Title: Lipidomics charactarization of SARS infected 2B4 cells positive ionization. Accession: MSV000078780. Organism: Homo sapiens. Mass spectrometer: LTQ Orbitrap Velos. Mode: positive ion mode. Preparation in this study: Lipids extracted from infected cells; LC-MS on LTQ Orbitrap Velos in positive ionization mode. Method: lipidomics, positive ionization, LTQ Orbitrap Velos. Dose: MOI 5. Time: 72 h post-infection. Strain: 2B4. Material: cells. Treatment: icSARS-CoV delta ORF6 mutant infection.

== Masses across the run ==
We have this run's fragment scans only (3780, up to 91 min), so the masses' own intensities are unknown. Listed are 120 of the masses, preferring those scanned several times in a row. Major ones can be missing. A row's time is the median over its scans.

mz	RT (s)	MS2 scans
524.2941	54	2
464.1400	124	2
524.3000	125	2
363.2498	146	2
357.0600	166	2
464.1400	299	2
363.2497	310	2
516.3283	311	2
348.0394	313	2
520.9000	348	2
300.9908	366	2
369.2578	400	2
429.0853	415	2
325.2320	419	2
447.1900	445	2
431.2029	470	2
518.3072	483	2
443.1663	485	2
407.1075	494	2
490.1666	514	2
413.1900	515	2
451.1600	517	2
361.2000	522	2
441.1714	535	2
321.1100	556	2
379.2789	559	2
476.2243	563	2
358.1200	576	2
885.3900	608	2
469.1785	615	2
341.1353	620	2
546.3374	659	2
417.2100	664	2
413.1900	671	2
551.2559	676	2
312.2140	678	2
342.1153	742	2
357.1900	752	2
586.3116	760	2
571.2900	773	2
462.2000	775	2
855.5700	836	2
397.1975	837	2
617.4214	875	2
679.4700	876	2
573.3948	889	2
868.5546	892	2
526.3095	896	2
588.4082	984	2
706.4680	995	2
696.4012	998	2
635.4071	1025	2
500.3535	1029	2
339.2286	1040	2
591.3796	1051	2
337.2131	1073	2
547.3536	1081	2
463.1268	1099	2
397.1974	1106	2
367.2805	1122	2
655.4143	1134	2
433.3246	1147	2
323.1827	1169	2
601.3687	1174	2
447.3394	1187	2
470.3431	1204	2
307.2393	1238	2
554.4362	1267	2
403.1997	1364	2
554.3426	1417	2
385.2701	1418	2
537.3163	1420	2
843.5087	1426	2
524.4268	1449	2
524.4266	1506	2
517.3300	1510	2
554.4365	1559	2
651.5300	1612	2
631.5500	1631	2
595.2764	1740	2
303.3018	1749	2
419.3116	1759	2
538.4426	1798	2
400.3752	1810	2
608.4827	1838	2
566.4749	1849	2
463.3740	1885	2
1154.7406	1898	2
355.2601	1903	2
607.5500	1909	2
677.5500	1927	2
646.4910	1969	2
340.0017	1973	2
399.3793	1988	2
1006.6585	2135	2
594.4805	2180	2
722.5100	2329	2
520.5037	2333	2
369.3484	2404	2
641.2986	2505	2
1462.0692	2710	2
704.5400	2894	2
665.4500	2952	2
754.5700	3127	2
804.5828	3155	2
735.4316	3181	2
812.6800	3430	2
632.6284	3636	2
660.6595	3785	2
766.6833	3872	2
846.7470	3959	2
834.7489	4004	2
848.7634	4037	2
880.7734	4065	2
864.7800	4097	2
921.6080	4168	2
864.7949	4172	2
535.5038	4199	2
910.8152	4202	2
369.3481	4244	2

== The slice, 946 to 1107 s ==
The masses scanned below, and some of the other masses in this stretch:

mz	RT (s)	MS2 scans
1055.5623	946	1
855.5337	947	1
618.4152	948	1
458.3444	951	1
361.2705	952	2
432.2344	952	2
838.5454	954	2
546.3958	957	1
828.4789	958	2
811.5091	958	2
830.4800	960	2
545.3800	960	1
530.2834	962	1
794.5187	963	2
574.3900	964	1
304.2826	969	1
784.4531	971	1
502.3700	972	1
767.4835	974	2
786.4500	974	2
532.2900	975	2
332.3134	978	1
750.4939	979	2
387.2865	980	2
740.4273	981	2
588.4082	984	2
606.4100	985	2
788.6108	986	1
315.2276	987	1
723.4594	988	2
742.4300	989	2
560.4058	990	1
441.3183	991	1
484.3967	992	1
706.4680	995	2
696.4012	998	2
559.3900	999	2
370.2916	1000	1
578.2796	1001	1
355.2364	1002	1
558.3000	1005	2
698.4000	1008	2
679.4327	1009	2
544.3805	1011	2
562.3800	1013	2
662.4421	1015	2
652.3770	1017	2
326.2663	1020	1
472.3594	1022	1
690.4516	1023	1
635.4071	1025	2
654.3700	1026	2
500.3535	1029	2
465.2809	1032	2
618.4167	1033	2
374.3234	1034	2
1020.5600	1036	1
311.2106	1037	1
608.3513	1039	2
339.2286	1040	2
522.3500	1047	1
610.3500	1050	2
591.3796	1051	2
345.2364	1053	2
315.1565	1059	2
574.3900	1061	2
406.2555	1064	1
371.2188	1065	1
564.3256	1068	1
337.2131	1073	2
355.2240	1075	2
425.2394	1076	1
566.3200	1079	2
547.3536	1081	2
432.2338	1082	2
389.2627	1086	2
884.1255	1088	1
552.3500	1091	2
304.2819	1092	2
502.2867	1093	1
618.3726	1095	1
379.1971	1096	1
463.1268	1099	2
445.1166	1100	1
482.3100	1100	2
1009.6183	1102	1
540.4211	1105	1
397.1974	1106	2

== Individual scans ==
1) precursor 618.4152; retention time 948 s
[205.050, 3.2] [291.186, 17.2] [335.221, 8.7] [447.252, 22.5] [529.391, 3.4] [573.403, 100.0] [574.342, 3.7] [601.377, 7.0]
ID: Best ion formula, uncertain: C32H60NO10+. A better scan would help confirm this.

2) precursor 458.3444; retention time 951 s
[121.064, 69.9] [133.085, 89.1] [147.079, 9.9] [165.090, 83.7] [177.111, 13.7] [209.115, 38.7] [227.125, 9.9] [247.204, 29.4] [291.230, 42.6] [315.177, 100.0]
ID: [M+NH4]+ of C25H44O6; a weak lead is CCCCCCC(C)(C)c1ccc(OCCOCCOCCOCCOCCO)cc1 or something close to it. (p = 0.52). Likely class: Benzene and substituted derivatives.
Ranked candidates for C25H44O6 [M+NH4]+: CCCCCCC(C)(C)c1ccc(OCCOCCOCCOCCOCCO)cc1 0.26 | CCCCCCCCCc1ccc(OCCOCCOCCOCCOCCO)cc1 0.11 | CCCCCC(C)(CC)c1ccc(OCCOCCOCCOCCOCCO)cc1 0.04 | CCC(C)CCC(CC)c1ccc(OCCOCCOCCOCCOCCO)cc1 0.04 | other 0.55
Fragment ions: m/z 315.177 C16H27O6+ | m/z 247.204 C17H27O+ | m/z 227.125 C12H19O4+ | m/z 209.115 C12H17O3+ | m/z 165.090 C10H13O2+ | m/z 147.079 C10H11O+ | m/z 121.064 C8H9O+

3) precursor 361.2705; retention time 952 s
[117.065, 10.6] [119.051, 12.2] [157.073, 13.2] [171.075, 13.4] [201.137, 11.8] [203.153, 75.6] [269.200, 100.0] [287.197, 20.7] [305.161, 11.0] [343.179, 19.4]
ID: Best ion formula, uncertain: C23H37O3+. A better scan would help confirm this. Much of the strong signal is not assigned to this ion.

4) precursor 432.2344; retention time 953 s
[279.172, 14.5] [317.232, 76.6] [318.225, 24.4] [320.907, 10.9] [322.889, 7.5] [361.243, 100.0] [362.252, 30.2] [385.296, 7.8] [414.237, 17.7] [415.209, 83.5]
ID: Best ion formula, uncertain: C24H34NO6+. A better scan would help confirm this.

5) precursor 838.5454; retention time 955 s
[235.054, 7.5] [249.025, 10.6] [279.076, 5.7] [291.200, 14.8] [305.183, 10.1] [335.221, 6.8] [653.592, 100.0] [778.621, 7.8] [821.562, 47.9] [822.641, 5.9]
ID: Best ion formula, uncertain: C42H80NO15+. A better scan would help confirm this. (p = 0.85).
Fragment ions: m/z 249.025 C11H7NO6+•

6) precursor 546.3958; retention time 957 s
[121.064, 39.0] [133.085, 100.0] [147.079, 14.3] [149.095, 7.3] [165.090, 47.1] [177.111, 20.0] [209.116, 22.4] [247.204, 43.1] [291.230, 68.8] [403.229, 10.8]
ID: [M+NH4]+ of C29H52O8; a weak lead is CCCCCCCCCc1ccc(OCCOCCOCCOCCOCCOCCOCCO)cc1 or something close to it. (p = 0.51).
Ranked candidates for C29H52O8 [M+NH4]+: CCCCCCCCCc1ccc(OCCOCCOCCOCCOCCOCCOCCO)cc1 0.17 | CCCCCCC(C)(C)c1ccc(OCCOCCOCCOCCOCCOCCOCCO)cc1 0.17 | other 0.66
Fragment ions: m/z 403.229 C20H35O8+ | m/z 291.230 C19H31O2+ | m/z 247.204 C17H27O+ | m/z 209.116 C12H17O3+ | m/z 165.090 C10H13O2+ | m/z 149.095 C10H13O+ | m/z 147.079 C10H11O+ | m/z 121.064 C8H9O+

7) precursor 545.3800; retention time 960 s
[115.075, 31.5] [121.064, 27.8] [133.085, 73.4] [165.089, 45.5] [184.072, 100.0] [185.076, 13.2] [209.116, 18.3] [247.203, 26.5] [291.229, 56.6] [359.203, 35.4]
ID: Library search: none. No confident formula. Small ions: 133.085 C6H13O3+, 121.064 C8H9O+, 115.075 C6H11O2+.

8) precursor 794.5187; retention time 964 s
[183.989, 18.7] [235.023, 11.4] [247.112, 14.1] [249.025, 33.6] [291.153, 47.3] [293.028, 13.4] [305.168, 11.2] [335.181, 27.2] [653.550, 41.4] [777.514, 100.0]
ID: Ion formula C40H76NO14+; adduct and structure open. A better scan would help confirm this.

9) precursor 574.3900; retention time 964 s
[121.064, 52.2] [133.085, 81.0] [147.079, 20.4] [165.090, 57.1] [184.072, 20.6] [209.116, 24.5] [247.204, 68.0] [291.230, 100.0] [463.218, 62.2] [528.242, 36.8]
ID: [M+NH4]+ of C30H52O9; best candidate, uncertain: CCCCCCCCCc1ccc(OCCOCCOCCOCCOCCOCCOCCC(=O)O)cc1. (p = 0.56).
Ranked candidates for C30H52O9 [M+NH4]+: CCCCCCCCCc1ccc(OCCOCCOCCOCCOCCOCCOCCC(=O)O)cc1 0.56 | CCCCCCCCCc1ccc(OCCOCCOCCOCCOCCOCCOCC(=O)OC)cc1 0.04 | other 0.40
Fragment ions: m/z 291.230 C19H31O2+ | m/z 247.204 C17H27O+ | m/z 209.116 C12H17O3+ | m/z 165.090 C10H13O2+ | m/z 147.079 C10H11O+ | m/z 133.085 C6H13O3+ | m/z 121.064 C8H9O+

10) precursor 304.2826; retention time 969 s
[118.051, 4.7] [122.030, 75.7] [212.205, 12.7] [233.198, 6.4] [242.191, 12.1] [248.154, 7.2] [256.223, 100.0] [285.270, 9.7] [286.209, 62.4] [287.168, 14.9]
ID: Ion formula C17H38NO3+; adduct and structure open. A better scan would help confirm this.

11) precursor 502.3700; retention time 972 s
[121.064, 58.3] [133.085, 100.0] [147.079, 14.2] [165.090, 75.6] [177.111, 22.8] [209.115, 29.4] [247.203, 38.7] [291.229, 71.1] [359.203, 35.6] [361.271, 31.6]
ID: [M+NH4]+ of C27H48O7; a weak lead is CCCCCCCCCc1ccc(OCCOCCOCCOCCOCCOCCO)cc1 or something close to it. (p = 0.51).
Ranked candidates for C27H48O7 [M+NH4]+: CCCCCCCCCc1ccc(OCCOCCOCCOCCOCCOCCO)cc1 0.37 | CCCCCCC(C)(C)c1ccc(OCCOCCOCCOCCOCCOCCO)cc1 0.29 | CCC(C)CCC(CC)c1ccc(OCCOCCOCCOCCOCCOCCO)cc1 0.04 | other 0.30
Fragment ions: m/z 359.203 C18H31O7+ | m/z 247.203 C17H27O+ | m/z 209.115 C12H17O3+ | m/z 165.090 C10H13O2+ | m/z 147.079 C10H11O+ | m/z 121.064 C8H9O+

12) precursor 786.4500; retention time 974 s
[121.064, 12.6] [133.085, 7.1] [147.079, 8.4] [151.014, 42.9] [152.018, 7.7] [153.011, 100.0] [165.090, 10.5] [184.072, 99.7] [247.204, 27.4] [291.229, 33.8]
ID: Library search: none. No confident formula. Small ions: 133.085 C6H13O3+, 121.064 C8H9O+.

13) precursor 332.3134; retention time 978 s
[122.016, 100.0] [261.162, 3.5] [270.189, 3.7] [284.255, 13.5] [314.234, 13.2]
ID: Best ion formula, uncertain: C19H42NO3+. A better scan would help confirm this.

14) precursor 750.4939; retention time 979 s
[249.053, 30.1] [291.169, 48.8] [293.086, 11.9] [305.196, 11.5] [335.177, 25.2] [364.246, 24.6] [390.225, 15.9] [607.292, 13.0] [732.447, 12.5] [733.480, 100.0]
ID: Ion formula C38H72NO13+; adduct and structure open. A better scan would help confirm this.

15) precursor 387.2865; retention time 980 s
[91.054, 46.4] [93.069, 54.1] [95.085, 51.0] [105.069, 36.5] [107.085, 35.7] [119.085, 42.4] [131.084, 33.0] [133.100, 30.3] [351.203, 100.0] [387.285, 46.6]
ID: Ion formula C25H39O3+; adduct and structure open. (p = 0.99).
Fragment ions: m/z 387.285 precursor | m/z 133.100 C10H13+ | m/z 131.084 C10H11+ | m/z 119.085 C9H11+ | m/z 107.085 C8H11+ | m/z 105.069 C8H9+ | m/z 95.085 C7H11+ | m/z 93.069 C7H9+ | m/z 91.054 C7H7+

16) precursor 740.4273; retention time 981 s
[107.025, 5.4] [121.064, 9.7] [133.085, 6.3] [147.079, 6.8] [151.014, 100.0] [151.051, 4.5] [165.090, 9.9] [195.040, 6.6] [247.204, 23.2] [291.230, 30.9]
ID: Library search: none. Tentative formulas, best first: C35H67NO13P+, score 0.24; C40H63NNaO10+, score 0.08. Small ions: 133.085 C6H13O3+, 121.064 C8H9O+.

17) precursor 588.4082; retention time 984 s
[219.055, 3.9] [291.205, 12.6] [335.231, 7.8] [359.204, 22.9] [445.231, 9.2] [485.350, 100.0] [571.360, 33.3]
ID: Best ion formula, uncertain: C31H58NO9+. A better scan would help confirm this.

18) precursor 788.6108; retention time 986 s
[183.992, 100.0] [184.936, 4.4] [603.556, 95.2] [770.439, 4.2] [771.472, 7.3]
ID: Best ion formula, uncertain: C44H87NO8P+. A better scan would help confirm this.

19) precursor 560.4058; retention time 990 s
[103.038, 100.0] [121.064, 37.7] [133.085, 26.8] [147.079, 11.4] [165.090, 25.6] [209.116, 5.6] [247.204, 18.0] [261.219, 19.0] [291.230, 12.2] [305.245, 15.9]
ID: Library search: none. Tentative formulas, best first: C37H54NO3+, score 0.80. Under C37H54NO3+: fragments: 305.245 C20H33O2+, 291.230 C19H31O2+, 261.219 C18H29O+, 247.204 C17H27O+, 209.116 C12H17O3+, 165.090 C10H13O2+, 147.079 C10H11O+, 121.064 C8H9O+, 103.038 C4H7O3+.

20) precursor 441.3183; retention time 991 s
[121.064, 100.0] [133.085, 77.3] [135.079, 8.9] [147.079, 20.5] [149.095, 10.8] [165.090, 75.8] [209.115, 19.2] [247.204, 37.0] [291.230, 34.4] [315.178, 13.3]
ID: [M+H]+ of C25H44O6; a weak lead is CCCCCCCCCc1ccc(OCCOCCOCCOCCOCCO)cc1 or something close to it. (p = 0.52). Likely class: Phenol ethers.
Ranked candidates for C25H44O6 [M+H]+: CCCCCCCCCc1ccc(OCCOCCOCCOCCOCCO)cc1 0.11 | CCCCCCC(C)(C)c1ccc(OCCOCCOCCOCCOCCO)cc1 0.09 | CCC(C)CCC(CC)c1ccc(OCCOCCOCCOCCOCCO)cc1 0.04 | other 0.76
Fragment ions: m/z 315.178 C16H27O6+ | m/z 291.230 C19H31O2+ | m/z 247.204 C17H27O+ | m/z 209.115 C12H17O3+ | m/z 165.090 C10H13O2+ | m/z 149.095 C10H13O+ | m/z 147.079 C10H11O+ | m/z 135.079 C9H11O+ | m/z 121.064 C8H9O+

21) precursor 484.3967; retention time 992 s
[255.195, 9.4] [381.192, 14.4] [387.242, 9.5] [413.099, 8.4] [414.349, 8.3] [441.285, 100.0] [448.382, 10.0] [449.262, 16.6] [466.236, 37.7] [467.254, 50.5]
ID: Best ion formula, uncertain: C28H54NO5+. A better scan would help confirm this. Much of the strong signal is not assigned to this ion.

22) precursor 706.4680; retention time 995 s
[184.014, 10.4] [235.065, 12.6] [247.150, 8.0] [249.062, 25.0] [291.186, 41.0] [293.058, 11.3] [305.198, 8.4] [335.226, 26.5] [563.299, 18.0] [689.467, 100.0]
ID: Best ion formula, uncertain: C36H68NO12+. A better scan would help confirm this. (p = 0.87).
Fragment ions: m/z 689.467 C36H67NO11+• | m/z 249.062 C12H11NO5+•

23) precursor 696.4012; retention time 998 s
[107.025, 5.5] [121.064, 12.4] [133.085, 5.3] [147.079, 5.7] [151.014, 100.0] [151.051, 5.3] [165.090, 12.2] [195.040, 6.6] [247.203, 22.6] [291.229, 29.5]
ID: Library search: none. Tentative formulas, best first: C33H63NO12P+, score 0.22. Small ions: 133.085 C6H13O3+, 121.064 C8H9O+.

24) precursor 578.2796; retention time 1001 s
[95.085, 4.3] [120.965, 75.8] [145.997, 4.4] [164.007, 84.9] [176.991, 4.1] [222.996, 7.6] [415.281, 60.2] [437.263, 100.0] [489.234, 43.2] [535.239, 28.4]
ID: Best ion formula, uncertain: C28H46NNaO8P+.
Fragment ions: m/z 535.239 C26H41NaO8P+ (C2H5N lost) | m/z 489.234 C25H39NaO6P+ (C3H7NO2 lost) | m/z 415.281 C26H39O4+ | m/z 222.996 C4H9NaO7P+ | m/z 176.991 C3H7NaO5P+ | m/z 164.007 C2H8NNaO4P+ | m/z 145.997 C2H6NNaO3P+ | m/z 95.085 C7H11+

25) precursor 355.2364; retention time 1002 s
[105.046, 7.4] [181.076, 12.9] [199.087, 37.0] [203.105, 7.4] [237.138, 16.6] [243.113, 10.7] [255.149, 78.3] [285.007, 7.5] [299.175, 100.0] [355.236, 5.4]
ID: Reads as calcium adduct ion (CaC18H37NO3+). (p = 0.71)

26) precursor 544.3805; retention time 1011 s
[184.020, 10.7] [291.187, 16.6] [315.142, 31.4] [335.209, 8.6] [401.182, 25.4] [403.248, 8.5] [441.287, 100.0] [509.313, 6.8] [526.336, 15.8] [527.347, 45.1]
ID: Best ion formula, uncertain: C29H54NO8+. A better scan would help confirm this.

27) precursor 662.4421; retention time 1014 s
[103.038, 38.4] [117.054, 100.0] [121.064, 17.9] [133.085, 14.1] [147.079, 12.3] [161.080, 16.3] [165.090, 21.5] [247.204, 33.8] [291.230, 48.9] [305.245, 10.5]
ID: [M+NH4]+ of C34H60O11; a weak lead is CCCCCCCCCc1ccc(OCCOCCOCCOCCOCCOCCOCCOCCOCC(=O)OC)cc1 or something close to it. (p = 0.52). Likely class: Phenol ethers.
Ranked candidates for C34H60O11 [M+NH4]+: CCCCCCCCCc1ccc(OCCOCCOCCOCCOCCOCCOCCOCCOCC(=O)OC)cc1 0.41 | CCCCCCCCCc1ccc(OCCOCCOCCOCCOCCOCCOCCOCCOCCC(=O)O)cc1 0.17 | other 0.42
Fragment ions: m/z 305.245 C20H33O2+ | m/z 291.230 C19H31O2+ | m/z 247.204 C17H27O+ | m/z 165.090 C10H13O2+ | m/z 161.080 C7H13O4+ | m/z 147.079 C10H11O+ | m/z 133.085 C6H13O3+ | m/z 121.064 C8H9O+ | m/z 117.054 C5H9O3+ | m/z 103.038 C4H7O3+

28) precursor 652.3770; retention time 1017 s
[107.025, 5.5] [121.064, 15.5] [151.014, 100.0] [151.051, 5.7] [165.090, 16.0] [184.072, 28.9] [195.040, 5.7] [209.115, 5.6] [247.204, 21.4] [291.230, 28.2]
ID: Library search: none. Tentative formulas, best first: C31H59NO11P+, score 0.71; C36H55NNaO8+, score 0.09. Under C31H59NO11P+: assigned product ions: 291.230 C19H31O2+, 247.204 C17H27O+, 209.115 C12H17O3+, 195.040 C6H12O5P+, 184.072 C5H15NO4P+, 165.090 C10H13O2+, 151.051 C5H12O3P+, 151.014 C4H8O4P+, 121.064 C8H9O+.

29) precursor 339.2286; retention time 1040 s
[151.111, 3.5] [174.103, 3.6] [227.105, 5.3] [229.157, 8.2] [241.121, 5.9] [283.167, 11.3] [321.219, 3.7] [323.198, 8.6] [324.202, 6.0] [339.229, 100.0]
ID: Likely formula C23H30O2 ([M+H]+, ion C23H31O2+). (p = 0.78).
Fragment ions: m/z 339.229 precursor | m/z 323.198 C22H27O2+ (CH4 lost) | m/z 321.219 C23H29O+ (H2O lost) | m/z 283.167 C19H23O2+ (C4H8 lost) | m/z 241.121 C16H17O2+ (C7H14 lost) | m/z 229.157 C16H21O+ | m/z 227.105 C15H15O2+ | m/z 174.103 C12H14O+• | m/z 151.111 C10H15O+

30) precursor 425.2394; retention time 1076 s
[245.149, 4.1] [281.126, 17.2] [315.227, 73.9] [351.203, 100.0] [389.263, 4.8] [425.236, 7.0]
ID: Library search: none. Tentative formulas, best first: C21H39NaO5P+, score 0.15.

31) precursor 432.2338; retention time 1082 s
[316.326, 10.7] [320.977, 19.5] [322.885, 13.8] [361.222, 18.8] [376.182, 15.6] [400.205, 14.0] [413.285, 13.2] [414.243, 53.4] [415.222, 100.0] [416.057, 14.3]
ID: Best ion formula, uncertain: C24H34NO6+. A better scan would help confirm this. Much of the strong signal is not assigned to this ion.

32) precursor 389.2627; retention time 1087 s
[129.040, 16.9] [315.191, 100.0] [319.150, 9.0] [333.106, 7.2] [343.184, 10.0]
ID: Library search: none. No confident formula.

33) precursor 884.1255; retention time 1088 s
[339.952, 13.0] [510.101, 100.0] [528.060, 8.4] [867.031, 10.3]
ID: Best ion formula, uncertain: C25H41N7O20P3S+. (p = 0.59).
Ranked candidates for C25H40N7O20P3S [M+H]+: malyl-CoA, CC(C)(COP(=O)(O)OP(=O)(O)OCC1OC(n2cnc3c(N)ncnc32)C(O)C1OP(=O)(O)O)C(O)C(=O)NCCC(=O)NCCSC(=O)CC(O)C(=O)O 0.24 | other 0.76

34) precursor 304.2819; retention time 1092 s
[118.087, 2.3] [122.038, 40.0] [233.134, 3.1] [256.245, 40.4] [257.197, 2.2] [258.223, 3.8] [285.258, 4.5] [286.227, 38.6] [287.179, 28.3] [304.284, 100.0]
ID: Best ion formula, uncertain: C17H38NO3+. A better scan would help confirm this. Much of the strong signal is not assigned to this ion.

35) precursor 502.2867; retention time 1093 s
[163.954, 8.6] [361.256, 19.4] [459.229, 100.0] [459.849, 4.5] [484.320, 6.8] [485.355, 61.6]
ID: Best ion formula, uncertain: C23H46NNaO7P+. A better scan would help confirm this. Much of the strong signal is not assigned to this ion.

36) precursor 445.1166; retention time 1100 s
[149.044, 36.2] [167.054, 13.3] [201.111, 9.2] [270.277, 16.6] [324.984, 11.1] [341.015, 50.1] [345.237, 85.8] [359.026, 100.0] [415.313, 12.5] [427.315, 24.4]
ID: Likely siloxane background ion. (p = 0.95)

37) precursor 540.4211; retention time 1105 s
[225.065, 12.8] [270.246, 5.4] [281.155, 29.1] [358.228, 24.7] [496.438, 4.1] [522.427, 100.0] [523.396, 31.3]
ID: Best ion formula, uncertain: C31H58NO6+.

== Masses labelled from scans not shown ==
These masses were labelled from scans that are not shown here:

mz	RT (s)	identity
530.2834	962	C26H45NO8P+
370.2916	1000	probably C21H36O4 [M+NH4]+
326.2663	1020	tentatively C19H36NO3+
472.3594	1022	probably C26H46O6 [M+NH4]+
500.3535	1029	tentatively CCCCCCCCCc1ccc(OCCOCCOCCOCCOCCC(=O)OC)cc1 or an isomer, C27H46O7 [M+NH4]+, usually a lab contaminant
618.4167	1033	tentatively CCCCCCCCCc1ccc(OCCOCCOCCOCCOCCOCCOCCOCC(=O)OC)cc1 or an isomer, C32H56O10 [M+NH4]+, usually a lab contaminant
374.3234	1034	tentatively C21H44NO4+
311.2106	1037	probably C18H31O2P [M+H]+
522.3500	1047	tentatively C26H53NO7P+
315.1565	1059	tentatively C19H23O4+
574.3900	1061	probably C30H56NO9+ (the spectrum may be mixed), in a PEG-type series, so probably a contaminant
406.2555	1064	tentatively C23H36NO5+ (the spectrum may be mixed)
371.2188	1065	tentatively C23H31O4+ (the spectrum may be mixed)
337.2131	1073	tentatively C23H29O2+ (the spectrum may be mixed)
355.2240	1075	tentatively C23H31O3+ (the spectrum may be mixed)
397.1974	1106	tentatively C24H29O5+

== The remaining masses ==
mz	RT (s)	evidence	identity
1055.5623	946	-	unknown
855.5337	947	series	likely a PEG-type polymer or detergent, one of a series with steps of C2H4O
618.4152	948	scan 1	tentatively C32H60NO10+
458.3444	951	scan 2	tentatively CCCCCCC(C)(C)c1ccc(OCCOCCOCCOCCOCCO)cc1 or an isomer, C25H44O6 [M+NH4]+, usually a lab contaminant
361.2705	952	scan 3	tentatively C23H37O3+ (the spectrum may be mixed)
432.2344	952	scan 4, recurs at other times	tentatively C24H34NO6+ (perhaps background, or a peak's tail)
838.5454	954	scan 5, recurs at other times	tentatively C42H80NO15+ (perhaps background, or a peak's tail)
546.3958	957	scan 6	tentatively CCCCCCCCCc1ccc(OCCOCCOCCOCCOCCOCCOCCO)cc1 or an isomer, C29H52O8 [M+NH4]+, usually a lab contaminant
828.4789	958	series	likely a PEG-type polymer or detergent, one of a series with steps of C2H4O
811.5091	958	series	likely a PEG-type polymer or detergent, one of a series with steps of C2H4O
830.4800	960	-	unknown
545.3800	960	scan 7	unknown
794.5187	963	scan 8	probably C40H76NO14+, in a PEG-type series, so probably a contaminant
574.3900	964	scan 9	tentatively CCCCCCCCCc1ccc(OCCOCCOCCOCCOCCOCCOCCC(=O)O)cc1, C30H52O9 [M+NH4]+, usually a lab contaminant
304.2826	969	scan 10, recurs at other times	probably C17H38NO3+ (perhaps background, or a peak's tail)
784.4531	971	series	likely a PEG-type polymer or detergent, one of a series with steps of C2H4O
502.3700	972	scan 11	tentatively CCCCCCCCCc1ccc(OCCOCCOCCOCCOCCOCCO)cc1 or an isomer, C27H48O7 [M+NH4]+, usually a lab contaminant
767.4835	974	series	likely a PEG-type polymer or detergent, one of a series with steps of C2H4O
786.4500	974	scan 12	unknown
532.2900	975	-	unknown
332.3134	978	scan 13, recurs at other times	tentatively C19H42NO3+ (perhaps background, or a peak's tail)
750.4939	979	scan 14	probably C38H72NO13+, in a PEG-type series, so probably a contaminant
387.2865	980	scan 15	C25H39O3+
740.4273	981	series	likely a PEG-type polymer or detergent, one of a series with steps of C2H4O
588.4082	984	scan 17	tentatively C31H58NO9+
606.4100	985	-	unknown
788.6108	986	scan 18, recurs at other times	tentatively C44H87NO8P+ (perhaps background, or a peak's tail)
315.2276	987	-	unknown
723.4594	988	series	likely a PEG-type polymer or detergent, one of a series with steps of C2H4O
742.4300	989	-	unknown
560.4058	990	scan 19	unknown
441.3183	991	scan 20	tentatively CCCCCCCCCc1ccc(OCCOCCOCCOCCOCCO)cc1 or an isomer, C25H44O6 [M+H]+, usually a lab contaminant
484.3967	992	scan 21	tentatively C28H54NO5+ (the spectrum may be mixed)
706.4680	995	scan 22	tentatively C36H68NO12+, in a PEG-type series, so probably a contaminant
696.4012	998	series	likely a PEG-type polymer or detergent, one of a series with steps of C2H4O
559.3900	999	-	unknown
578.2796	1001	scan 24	tentatively C28H46NNaO8P+
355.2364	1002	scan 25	probably a calcium adduct ion
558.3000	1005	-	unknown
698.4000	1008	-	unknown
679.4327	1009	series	likely a PEG-type polymer or detergent, one of a series with steps of C2H4O
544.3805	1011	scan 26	tentatively C29H54NO8+
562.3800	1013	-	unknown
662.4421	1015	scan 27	tentatively CCCCCCCCCc1ccc(OCCOCCOCCOCCOCCOCCOCCOCCOCC(=O)OC)cc1 or an isomer, C34H60O11 [M+NH4]+, usually a lab contaminant
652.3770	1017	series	likely a PEG-type polymer or detergent, one of a series with steps of C2H4O
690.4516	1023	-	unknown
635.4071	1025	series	likely a PEG-type polymer or detergent, one of a series with steps of C2H4O
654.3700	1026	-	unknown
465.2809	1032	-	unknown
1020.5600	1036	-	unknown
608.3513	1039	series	likely a PEG-type polymer or detergent, one of a series with steps of C2H4O
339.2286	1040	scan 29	probably C23H30O2 [M+H]+
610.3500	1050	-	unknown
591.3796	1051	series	likely a PEG-type polymer or detergent, one of a series with steps of C2H4O
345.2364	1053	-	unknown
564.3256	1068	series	likely a PEG-type polymer or detergent, one of a series with steps of C2H4O
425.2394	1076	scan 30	unknown
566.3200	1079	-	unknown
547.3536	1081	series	likely a PEG-type polymer or detergent, one of a series with steps of C2H4O
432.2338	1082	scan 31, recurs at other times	tentatively C24H34NO6+ (the spectrum may be mixed) (perhaps background, or a peak's tail)
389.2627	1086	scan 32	unknown
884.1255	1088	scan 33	tentatively C25H41N7O20P3S+
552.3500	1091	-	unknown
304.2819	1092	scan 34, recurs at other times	tentatively C17H38NO3+ (the spectrum may be mixed) (perhaps background, or a peak's tail)
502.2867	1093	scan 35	tentatively C23H46NNaO7P+ (the spectrum may be mixed)
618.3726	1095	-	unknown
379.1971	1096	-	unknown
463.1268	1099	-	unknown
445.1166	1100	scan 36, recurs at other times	probably a siloxane background ion (perhaps background, or a peak's tail)
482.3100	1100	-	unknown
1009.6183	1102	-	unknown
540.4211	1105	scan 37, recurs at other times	tentatively C31H58NO6+ (perhaps background, or a peak's tail)